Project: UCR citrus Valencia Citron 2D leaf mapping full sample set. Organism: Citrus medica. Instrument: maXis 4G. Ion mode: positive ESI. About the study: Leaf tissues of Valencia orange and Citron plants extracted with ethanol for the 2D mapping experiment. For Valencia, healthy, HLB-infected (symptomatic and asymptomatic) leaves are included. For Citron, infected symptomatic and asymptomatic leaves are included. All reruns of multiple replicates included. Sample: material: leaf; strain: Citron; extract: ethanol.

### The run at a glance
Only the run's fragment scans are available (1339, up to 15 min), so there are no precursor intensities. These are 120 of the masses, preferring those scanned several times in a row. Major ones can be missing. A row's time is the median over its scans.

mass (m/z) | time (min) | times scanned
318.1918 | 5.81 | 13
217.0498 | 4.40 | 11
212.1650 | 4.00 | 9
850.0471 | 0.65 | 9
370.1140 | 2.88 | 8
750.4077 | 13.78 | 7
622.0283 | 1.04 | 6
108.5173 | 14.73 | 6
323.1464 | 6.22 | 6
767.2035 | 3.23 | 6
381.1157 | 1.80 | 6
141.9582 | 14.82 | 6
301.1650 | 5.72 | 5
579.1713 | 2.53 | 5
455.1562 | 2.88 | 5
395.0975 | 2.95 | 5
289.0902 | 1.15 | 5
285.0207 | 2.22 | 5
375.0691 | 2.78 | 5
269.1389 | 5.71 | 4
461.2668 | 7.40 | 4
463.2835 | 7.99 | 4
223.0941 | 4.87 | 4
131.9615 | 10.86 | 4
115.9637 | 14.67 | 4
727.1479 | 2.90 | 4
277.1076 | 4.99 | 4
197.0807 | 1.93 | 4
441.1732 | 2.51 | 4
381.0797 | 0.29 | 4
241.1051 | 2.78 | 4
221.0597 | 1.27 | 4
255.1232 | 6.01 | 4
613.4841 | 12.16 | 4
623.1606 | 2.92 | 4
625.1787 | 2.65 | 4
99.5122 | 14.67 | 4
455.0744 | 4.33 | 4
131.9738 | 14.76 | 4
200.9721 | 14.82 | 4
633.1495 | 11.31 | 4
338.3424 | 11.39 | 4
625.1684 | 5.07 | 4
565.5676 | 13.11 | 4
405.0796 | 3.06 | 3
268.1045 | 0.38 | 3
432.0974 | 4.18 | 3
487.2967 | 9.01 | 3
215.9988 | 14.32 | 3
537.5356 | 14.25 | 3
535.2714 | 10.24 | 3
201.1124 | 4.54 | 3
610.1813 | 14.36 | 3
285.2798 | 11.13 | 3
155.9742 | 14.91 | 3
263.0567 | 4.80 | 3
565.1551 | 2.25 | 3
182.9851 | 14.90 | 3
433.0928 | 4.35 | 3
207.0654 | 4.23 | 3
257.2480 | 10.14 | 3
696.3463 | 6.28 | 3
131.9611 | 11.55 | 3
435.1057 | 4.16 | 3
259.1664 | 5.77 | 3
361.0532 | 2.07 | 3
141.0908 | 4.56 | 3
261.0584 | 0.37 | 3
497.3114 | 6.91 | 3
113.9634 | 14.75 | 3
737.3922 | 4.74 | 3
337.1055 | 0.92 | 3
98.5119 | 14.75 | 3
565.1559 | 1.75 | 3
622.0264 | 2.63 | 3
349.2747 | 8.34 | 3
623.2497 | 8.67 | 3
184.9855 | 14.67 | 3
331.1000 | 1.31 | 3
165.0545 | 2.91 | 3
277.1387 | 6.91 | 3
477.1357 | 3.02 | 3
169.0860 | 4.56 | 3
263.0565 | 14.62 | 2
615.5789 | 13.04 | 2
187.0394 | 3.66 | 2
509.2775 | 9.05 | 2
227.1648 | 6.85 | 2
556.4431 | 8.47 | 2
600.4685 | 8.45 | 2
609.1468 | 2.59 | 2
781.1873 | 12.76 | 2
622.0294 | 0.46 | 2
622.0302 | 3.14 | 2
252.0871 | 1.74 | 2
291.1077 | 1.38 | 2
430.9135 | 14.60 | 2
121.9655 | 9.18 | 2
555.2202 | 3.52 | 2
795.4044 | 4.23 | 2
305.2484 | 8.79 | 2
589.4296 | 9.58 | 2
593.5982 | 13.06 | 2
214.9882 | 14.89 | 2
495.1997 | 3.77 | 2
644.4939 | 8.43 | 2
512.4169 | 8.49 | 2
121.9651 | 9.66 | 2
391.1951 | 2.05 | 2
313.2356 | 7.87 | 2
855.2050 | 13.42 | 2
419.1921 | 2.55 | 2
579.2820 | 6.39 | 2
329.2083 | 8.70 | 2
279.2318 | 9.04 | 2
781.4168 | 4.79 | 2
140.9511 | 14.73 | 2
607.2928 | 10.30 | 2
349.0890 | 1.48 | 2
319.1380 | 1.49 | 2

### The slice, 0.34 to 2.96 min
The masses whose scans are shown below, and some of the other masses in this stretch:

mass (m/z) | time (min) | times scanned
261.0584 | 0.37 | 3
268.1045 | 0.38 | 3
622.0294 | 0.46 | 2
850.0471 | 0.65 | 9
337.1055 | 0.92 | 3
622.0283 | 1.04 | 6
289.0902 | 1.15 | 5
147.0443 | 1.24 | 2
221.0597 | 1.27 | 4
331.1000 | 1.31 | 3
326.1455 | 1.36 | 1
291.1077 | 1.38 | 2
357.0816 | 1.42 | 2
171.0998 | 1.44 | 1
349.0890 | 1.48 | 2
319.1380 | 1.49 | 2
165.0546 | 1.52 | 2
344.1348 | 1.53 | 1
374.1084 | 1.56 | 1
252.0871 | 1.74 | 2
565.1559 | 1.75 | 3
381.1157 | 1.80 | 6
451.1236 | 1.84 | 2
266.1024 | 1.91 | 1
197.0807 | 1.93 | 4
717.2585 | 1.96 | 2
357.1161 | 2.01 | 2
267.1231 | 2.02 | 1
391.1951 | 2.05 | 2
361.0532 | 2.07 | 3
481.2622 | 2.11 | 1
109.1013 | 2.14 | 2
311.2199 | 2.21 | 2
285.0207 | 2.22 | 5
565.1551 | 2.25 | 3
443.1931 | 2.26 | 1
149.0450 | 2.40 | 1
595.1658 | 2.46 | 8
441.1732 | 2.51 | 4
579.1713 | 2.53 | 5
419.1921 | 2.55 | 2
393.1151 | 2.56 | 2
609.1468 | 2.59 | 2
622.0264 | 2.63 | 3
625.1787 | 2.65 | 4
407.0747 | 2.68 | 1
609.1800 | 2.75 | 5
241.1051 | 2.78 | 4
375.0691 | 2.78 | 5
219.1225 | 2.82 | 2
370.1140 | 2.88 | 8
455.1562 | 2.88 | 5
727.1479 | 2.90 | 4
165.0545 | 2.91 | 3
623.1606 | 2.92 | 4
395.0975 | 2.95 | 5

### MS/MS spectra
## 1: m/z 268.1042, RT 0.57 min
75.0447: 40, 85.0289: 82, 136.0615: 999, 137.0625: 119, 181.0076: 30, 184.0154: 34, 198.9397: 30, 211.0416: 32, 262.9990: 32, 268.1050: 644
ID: Ion C10H14N5O4+, likely [M+H]+ of C10H13N5O4; structure open. Confidence 0.91. Likely class: Purine nucleosides.
Structure candidates for C10H13N5O4 [M+H]+, most likely first: Adenosine, Nc1ncnc2c1ncn2C1OC(CO)C(O)C1O: 0.07; 2-(hydroxymethyl)-5-(2-imino-1H-purin-9-yl)oxolane-3,4-diol, N=c1nc2c(c[nH]1)ncn2C1OC(CO)C(O)C1O: 0.04; none of these: 0.89
Peak formulas, by exact mass: 75.0447 C3H7O2+; 85.0289 C4H5O2+; 136.0615 C5H6N5+; 268.1050 C10H14N5O4+ precursor

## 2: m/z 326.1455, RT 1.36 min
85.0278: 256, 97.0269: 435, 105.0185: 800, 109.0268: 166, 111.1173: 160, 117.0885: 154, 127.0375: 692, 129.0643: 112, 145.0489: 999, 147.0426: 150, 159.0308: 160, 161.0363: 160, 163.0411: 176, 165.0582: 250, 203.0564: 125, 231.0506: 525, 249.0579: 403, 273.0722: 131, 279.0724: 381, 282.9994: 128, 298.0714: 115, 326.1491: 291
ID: Best ion formula, uncertain: C12H24NO9+. This spectrum alone may not be enough to confirm it. Confidence 0.51.
Peak formulas, by exact mass: 85.0278 C4H5O2+; 97.0269 C5H5O2+; 105.0185 C3H5O4+; 109.0268 C6H5O2+; 111.1173 C8H15+; 127.0375 C6H7O3+; 145.0489 C6H9O4+; 147.0426 C9H7O2+; 231.0506 C9H11O7+; 249.0579 C9H13O8+

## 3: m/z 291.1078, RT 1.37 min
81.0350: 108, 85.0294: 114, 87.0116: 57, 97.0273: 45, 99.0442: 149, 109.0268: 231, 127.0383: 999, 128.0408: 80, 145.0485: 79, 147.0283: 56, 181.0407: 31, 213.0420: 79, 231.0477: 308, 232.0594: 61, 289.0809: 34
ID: Ion formula C12H19O8+; adduct and structure open. Confidence 1.00. Likely class: Organooxygen compounds.
Structure candidates for C12H20O9 [M+H-H2O]+, most likely first: CC(C)OC1OC(COC(=O)CC(=O)O)C(O)C(O)C1O (in silico): 0.18; none of these: 0.82
Peak formulas, by exact mass: 85.0294 C4H5O2+; 97.0273 C5H5O2+; 99.0442 C5H7O2+; 109.0268 C6H5O2+; 127.0383 C6H7O3+; 145.0485 C6H9O4+; 147.0283 C5H7O5+; 231.0477 C9H11O7+ (C3H8O lost)

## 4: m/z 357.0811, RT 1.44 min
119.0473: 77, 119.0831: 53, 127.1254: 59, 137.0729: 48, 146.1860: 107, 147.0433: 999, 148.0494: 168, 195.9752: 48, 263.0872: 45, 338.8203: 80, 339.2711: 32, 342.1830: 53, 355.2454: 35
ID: Tentatively Coumaroyl + C6H9O8, O=C(C=Cc1ccc(O)cc1)OC(C(=O)O)C(O)C(O)C(O)C(=O)O or a related isomer (C15H16O10, [M+H]+). Another ion of the same compound would help confirm this. Confidence 0.52.
Peak formulas, by exact mass: 147.0433 C9H7O2+

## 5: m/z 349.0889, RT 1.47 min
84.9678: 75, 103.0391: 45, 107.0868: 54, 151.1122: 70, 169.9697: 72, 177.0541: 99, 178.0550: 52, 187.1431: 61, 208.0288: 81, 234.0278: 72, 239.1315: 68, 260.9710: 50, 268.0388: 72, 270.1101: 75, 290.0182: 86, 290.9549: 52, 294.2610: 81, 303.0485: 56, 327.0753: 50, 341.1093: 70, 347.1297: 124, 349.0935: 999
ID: No confident formula. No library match.

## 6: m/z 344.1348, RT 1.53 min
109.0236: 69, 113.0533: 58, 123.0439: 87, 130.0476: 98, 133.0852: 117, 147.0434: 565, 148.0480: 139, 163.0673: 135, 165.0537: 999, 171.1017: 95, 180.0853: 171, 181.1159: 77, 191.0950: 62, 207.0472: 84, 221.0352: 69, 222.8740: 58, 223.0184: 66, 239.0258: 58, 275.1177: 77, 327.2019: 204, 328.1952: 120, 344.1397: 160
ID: Ion formula C15H22NO8+; adduct and structure open. Confidence 0.95.
Peak formulas, by exact mass: 123.0439 C7H7O2+; 133.0852 C6H13O3+; 147.0434 C9H7O2+; 165.0537 C9H9O3+; 171.1017 C9H15O3+; 180.0853 C6H14NO5+

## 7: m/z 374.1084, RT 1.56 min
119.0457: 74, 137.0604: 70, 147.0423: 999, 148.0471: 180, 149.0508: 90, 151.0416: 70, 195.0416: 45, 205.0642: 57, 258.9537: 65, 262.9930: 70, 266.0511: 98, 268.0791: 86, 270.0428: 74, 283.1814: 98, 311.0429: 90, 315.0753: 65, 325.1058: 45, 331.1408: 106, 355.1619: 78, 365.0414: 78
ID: Best ion formula, uncertain: C15H20NO10+. Another ion of the same compound would help confirm this. Confidence 0.66.
Peak formulas, by exact mass: 137.0604 C8H9O2+; 147.0423 C9H7O2+; 266.0511 C8H12NO9+; 268.0791 C12H14NO6+; 270.0428 C7H12NO10+

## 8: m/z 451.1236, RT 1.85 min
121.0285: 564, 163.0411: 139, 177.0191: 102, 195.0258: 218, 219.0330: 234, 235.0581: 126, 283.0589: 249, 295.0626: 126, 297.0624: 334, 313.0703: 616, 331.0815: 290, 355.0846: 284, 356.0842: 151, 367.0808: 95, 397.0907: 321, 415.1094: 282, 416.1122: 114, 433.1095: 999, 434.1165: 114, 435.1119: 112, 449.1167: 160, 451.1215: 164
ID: Ion C21H23O11+, likely [M+H]+ of C21H22O11; structure open. Confidence 0.95.
Structure candidates for C21H22O11 [M+H]+, most likely first: 6C-glucosyl-2-hydroxynaringenin, O=C(CC(=O)c1c(O)cc(O)c(C2OC(CO)C(O)C(O)C2O)c1O)c1ccc(O)cc1: 0.41; O=C1CC(O)(c2ccc(O)cc2)Oc2c1c(O)cc(O)c2C1OC(CO)C(O)C(O)C1O: 0.08; none of these: 0.51
Peak formulas, by exact mass: 121.0285 C7H5O2+; 177.0191 C9H5O4+; 235.0581 C12H11O5+; 283.0589 C16H11O5+; 295.0626 C10H15O10+; 313.0703 C17H13O6+; 331.0815 C17H15O7+; 367.0808 C20H15O7+; 397.0907 C21H17O8+ (3 H2O lost); 433.1095 C21H21O10+ (H2O lost)

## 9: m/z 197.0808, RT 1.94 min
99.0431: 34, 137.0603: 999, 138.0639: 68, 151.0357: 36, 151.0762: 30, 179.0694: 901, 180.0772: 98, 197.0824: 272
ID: Ion C10H13O4+, likely [M+H]+ of C10H12O4; structure open. Confidence 0.98.
Structure candidates for C10H12O4 [M+H]+, most likely first: 4Hydroxy3MEthoxyPhenylPropionic acid, COc1cc(CCC(=O)O)ccc1O: 0.30; COc1ccc(CCC(=O)O)cc1O: 0.07; none of these: 0.63
Peak formulas, by exact mass: 137.0603 C8H9O2+ (C2H4O2 lost); 179.0694 C10H11O3+ (H2O lost); 197.0824 C10H13O4+ precursor

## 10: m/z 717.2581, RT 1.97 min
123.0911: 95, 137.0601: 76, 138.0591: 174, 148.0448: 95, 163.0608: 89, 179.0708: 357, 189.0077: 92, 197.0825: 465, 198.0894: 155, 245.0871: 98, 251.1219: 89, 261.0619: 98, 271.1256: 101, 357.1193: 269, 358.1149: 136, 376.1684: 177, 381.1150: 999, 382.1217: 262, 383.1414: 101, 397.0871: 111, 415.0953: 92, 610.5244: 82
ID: Ion formula C32H45O18+; adduct and structure open. A better scan would help confirm this. Confidence 0.97.
Peak formulas, by exact mass: 137.0601 C8H9O2+; 163.0608 C6H11O5+; 179.0708 C10H11O3+; 245.0871 C7H17O9+; 261.0619 C10H13O8+; 357.1193 C16H21O9+; 381.1150 C18H21O9+; 383.1414 C29H19O+; 415.0953 C10H23O17+

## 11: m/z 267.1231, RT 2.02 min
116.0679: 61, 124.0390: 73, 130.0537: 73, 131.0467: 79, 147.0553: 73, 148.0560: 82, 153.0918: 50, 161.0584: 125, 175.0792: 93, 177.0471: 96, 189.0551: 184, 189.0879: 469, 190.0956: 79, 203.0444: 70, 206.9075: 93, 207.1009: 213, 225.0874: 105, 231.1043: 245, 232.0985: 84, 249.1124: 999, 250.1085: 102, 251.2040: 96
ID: Ion formula C14H19O5+; adduct and structure open. A better scan would help confirm this. Confidence 0.92.
Structure candidates for C14H18O5 [M+H]+, most likely first: COC1=CC(=O)C2CC=CC(CC(=O)O)C2(C)C1O: 0.05; CC(C)(O)C1Cc2ccc(CCC(=O)O)c(O)c2O1: 0.03; CC(C)(O)C1Cc2c(ccc(CCC(=O)O)c2O)O1: 0.03; none of these: 0.89
Peak formulas, by exact mass: 153.0918 C9H13O2+; 161.0584 C10H9O2+; 189.0551 C11H9O3+; 207.1009 C12H15O3+ (C2H4O2 lost); 249.1124 C14H17O4+ (H2O lost)

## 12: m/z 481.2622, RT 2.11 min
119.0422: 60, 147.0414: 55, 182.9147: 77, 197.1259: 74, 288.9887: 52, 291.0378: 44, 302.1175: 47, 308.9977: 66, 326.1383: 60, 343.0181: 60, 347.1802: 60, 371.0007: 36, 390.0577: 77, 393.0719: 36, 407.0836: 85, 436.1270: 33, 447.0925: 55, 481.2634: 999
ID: Ion formula C20H42NaO11+; adduct and structure open. Another ion of the same compound would help confirm this.

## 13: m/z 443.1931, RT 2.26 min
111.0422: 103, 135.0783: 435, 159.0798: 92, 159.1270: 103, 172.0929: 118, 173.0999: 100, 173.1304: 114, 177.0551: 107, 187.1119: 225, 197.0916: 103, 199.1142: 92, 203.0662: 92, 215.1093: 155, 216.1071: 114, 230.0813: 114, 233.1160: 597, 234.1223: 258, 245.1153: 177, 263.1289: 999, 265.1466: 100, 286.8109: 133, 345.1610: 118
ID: Tentatively CC(C=CC1(O)C(C)=CC(=O)CC1(C)COC1OC(CO)C(O)C(O)C1O)=CC(=O)O or a related isomer (C21H30O10, [M+H]+). Confidence 0.58.
Structure candidates for C21H30O10 [M+H]+, most likely first: CC(C=CC1(O)C(C)=CC(=O)CC1(C)COC1OC(CO)C(O)C(O)C1O)=CC(=O)O: 0.32; CC(C=CC1(O)C(COC2OC(CO)C(O)C(O)C2O)=CC(=O)CC1(C)C)=CC(=O)O: 0.05; none of these: 0.63
Peak formulas, by exact mass: 159.0798 C11H11O+; 177.0551 C10H9O3+; 187.1119 C13H15O+; 233.1160 C14H17O3+; 245.1153 C15H17O3+; 263.1289 C15H19O4+

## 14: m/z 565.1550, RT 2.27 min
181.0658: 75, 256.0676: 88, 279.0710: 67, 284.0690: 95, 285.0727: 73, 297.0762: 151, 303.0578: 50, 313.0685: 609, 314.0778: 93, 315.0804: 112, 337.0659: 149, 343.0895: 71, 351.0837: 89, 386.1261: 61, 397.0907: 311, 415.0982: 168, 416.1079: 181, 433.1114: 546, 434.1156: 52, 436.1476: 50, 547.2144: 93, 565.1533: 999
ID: Ion C26H29O14+, likely [M+H]+ of C26H28O14; structure open. Confidence 0.99.
Peak formulas, by exact mass: 181.0658 C13H9O+; 279.0710 C10H15O9+; 285.0727 C16H13O5+; 297.0762 C17H13O5+; 313.0685 C17H13O6+; 351.0837 C20H15O6+; 397.0907 C21H17O8+; 415.0982 C21H19O9+; 433.1114 C21H21O10+; 565.1533 C26H29O14+ precursor

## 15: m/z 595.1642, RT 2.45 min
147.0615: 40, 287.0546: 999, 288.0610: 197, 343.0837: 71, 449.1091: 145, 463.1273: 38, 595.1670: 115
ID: Ion formula C27H31O15+; adduct and structure open. Confidence 1.00. Likely class: Flavonoids.
Peak formulas, by exact mass: 287.0546 C15H11O6+; 343.0837 C11H19O12+; 449.1091 C21H21O11+; 595.1670 C27H31O15+ precursor

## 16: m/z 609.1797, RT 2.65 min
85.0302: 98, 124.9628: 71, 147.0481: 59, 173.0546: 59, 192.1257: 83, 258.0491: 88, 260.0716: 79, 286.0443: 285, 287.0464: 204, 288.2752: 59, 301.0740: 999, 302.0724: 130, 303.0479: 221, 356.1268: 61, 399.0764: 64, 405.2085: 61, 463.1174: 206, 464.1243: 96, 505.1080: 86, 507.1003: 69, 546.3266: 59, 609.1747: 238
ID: Ion C28H33O15+, likely [M+H]+ of C28H32O15; structure open. Confidence 0.75. Likely class: Flavonoids.
Structure candidates for C28H32O15 [M+H]+, most likely first: Diosmin, COc1ccc(-c2cc(=O)c3c(O)cc(OC4OC(COC5OC(C)C(O)C(O)C5O)C(O)C(O)C4O)cc3o2)cc1O: 0.10; none of these: 0.90
Peak formulas, by exact mass: 301.0740 C9H17O11+; 303.0479 C15H11O7+; 399.0764 C13H19O14+; 505.1080 C27H21O10+; 609.1747 C28H33O15+ precursor

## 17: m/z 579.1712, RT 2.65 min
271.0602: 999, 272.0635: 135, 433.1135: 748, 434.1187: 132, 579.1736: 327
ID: Tentatively Isorhoifolin, CC1OC(OCC2OC(Oc3cc(O)c4c(=O)cc(-c5ccc(O)cc5)oc4c3)C(O)C(O)C2O)C(O)C(O)C1O or a related isomer (C27H30O14, [M+H]+). Confidence 0.68.
Peak formulas, by exact mass: 271.0602 C15H11O5+; 433.1135 C21H21O10+; 579.1736 C27H31O14+ precursor

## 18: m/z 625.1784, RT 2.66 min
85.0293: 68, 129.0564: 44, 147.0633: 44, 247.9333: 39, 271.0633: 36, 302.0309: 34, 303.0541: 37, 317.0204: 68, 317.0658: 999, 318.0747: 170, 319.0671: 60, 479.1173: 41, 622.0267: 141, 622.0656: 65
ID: Level 3: C28H32O16 | [M+H]+ | isorhamnetin-3-O-rutinoside or isomer | COc1cc(-c2oc3cc(O)cc(O)c3c(=O)c2OC2OC(COC3OC(C)C(O)C(O)C3O)C(O)C(O)C2O)ccc1O Could also be Isorhamnetin 3-O-neohesperidoside (COc1cc(-c2oc3cc(O)cc(O)c3c(=O)c2OC2OC(CO)C(O)C(O)C2OC2OC(C)C(O)C(O)C2O)ccc1O). Class: Flavonoids.
Peak formulas, by exact mass: 85.0293 C4H5O2+; 317.0658 C16H13O7+; 319.0671 C12H15O10+; 479.1173 C22H23O12+

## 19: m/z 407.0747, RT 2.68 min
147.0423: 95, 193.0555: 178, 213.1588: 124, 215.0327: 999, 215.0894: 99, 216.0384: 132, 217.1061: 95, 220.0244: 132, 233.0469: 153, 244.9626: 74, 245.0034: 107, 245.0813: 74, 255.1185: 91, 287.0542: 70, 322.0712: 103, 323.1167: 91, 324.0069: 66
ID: Best ion formula, uncertain: C17H20KO9+. A better scan would help confirm this. Confidence 0.70.
Peak formulas, by exact mass: 147.0423 C9H7O2+; 215.0894 C10H15O5+; 217.1061 C10H17O5+; 245.0034 C7H10KO7+; 245.0813 C14H13O4+

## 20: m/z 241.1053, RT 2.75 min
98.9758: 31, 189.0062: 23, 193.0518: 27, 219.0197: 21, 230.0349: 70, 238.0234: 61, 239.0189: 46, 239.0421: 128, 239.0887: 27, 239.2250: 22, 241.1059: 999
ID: Best ion formula, uncertain: C10H18NaO5+. Another ion of the same compound would help confirm this.

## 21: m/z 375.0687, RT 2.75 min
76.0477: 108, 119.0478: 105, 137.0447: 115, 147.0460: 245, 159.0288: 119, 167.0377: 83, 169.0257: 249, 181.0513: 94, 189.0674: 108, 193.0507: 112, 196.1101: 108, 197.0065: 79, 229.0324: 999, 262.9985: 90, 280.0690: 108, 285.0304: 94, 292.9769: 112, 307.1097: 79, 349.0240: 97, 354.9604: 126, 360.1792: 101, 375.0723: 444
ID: Best ion formula, uncertain: C16H16NaO9+. A better scan would help confirm this. Confidence 0.69.
Structure candidates for C16H16O9 [M+Na]+, most likely first: COC(=O)CC(C(=O)O)C(OC(=O)C=Cc1ccc(O)cc1)C(=O)O: 0.21; none of these: 0.79
Peak formulas, by exact mass: 119.0478 C8H7O+; 137.0447 C4H9O5+; 159.0288 C6H7O5+; 169.0257 C9H6NaO2+

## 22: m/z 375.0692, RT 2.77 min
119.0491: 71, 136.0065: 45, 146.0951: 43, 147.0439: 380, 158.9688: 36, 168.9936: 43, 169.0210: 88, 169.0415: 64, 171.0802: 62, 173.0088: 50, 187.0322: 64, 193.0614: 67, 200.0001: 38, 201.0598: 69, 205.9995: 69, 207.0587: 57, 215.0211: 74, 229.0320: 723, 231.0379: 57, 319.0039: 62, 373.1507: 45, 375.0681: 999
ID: Best ion formula, uncertain: C16H16NaO9+. A better scan would help confirm this. Confidence 0.67.
Structure candidates for C16H16O9 [M+Na]+, most likely first: COC(=O)CC(C(=O)O)C(OC(=O)C=Cc1ccc(O)cc1)C(=O)O: 0.21; none of these: 0.79
Peak formulas, by exact mass: 119.0491 C8H7O+; 147.0439 C9H7O2+; 171.0802 C12H11O+; 173.0088 C6H5O6+; 193.0614 C12H10NaO+; 319.0039 C12H8NaO9+ (C4H8 lost); 375.0681 C16H16NaO9+ precursor

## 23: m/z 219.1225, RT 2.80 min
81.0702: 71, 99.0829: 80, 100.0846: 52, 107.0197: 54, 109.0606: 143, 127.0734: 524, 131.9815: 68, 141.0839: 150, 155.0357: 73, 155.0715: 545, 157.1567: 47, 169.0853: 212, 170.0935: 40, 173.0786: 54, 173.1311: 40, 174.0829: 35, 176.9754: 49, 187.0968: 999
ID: Ion formula C10H19O5+; adduct and structure open. A better scan would help confirm this.

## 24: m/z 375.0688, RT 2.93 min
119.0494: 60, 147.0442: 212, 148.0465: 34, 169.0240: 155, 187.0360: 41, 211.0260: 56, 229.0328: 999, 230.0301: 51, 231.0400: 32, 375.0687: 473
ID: Ion C16H16NaO9+, likely [M+Na]+ of C16H16O9; structure open. Confidence 0.95.
Structure candidates for C16H16O9 [M+Na]+, most likely first: COC(=O)C(CC(=O)O)C(OC(=O)C=Cc1ccc(O)cc1)C(=O)O (in silico): 0.10; COC(=O)CC(C(=O)O)C(OC(=O)C=Cc1ccc(O)cc1)C(=O)O: 0.09; none of these: 0.81
Peak formulas, by exact mass: 119.0494 C8H7O+; 147.0442 C9H7O2+; 187.0360 C9H8NaO3+; 375.0687 C16H16NaO9+ precursor

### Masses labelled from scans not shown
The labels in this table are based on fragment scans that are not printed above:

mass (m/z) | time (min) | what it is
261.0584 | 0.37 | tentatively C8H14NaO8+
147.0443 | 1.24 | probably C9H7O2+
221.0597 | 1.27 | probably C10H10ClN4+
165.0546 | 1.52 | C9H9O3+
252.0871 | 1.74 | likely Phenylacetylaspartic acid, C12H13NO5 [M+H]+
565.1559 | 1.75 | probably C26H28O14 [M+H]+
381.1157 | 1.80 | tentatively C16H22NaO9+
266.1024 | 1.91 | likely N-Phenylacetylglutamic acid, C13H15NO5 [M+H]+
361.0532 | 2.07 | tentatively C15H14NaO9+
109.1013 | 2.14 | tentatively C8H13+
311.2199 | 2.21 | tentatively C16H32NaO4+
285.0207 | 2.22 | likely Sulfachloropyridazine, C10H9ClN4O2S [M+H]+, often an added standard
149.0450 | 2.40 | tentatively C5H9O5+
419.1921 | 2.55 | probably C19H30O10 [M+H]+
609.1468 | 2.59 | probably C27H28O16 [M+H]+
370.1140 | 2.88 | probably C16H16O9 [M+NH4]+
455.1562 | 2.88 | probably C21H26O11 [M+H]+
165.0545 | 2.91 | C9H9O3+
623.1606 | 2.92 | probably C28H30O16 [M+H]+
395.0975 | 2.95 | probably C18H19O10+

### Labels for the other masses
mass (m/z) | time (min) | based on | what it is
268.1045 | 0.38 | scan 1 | probably C10H13N5O4 [M+H]+
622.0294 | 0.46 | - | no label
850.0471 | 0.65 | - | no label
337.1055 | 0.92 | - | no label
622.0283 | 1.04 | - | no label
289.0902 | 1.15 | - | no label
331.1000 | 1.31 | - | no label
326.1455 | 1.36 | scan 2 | tentatively C12H24NO9+
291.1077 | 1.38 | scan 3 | C12H19O8+
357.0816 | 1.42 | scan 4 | tentatively Coumaroyl + C6H9O8 or an isomer, C15H16O10 [M+H]+
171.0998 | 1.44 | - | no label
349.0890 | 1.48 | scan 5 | no label
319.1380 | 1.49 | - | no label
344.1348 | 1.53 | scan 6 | C15H22NO8+
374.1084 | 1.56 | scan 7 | tentatively C15H20NO10+
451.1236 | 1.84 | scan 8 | probably C21H22O11 [M+H]+
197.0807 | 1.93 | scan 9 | probably C10H12O4 [M+H]+
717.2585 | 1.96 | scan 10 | probably C32H45O18+
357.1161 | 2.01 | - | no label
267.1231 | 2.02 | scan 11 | probably C14H19O5+
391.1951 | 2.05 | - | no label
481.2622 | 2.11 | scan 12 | probably C20H42NaO11+
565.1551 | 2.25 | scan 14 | probably C26H28O14 [M+H]+
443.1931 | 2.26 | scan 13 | tentatively CC(C=CC1(O)C(C)=CC(=O)CC1(C)COC1OC(CO)C(O)C(O)C1O)=CC(=O)O or an isomer, C21H30O10 [M+H]+
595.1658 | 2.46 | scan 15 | C27H31O15+
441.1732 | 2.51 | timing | probably [M+Na]+ of the molecule that gives 419.1921 (C19H30O10)
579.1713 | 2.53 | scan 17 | tentatively Isorhoifolin or an isomer, C27H30O14 [M+H]+
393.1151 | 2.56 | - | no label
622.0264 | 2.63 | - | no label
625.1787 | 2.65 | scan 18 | tentatively isorhamnetin-3-O-rutinoside or an isomer, C28H32O16 [M+H]+
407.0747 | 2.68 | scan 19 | tentatively C17H20KO9+
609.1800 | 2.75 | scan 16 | probably C28H32O15 [M+H]+
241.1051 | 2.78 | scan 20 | tentatively C10H18NaO5+
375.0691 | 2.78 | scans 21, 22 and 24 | probably C16H16O9 [M+Na]+
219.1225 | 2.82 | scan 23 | probably C10H19O5+
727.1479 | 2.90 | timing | probably [2M+Na]+ of the molecule that gives 370.1140 (C16H16O9)

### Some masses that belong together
- At 2.55 min, 2 masses probably come from one molecule, C19H30O10: 419.1921 [M+H]+ and 441.1732 [M+Na]+.
- At 2.88 min, 2 masses probably come from one molecule, C16H16O9: 370.1140 [M+NH4]+ and 727.1479 [2M+Na]+.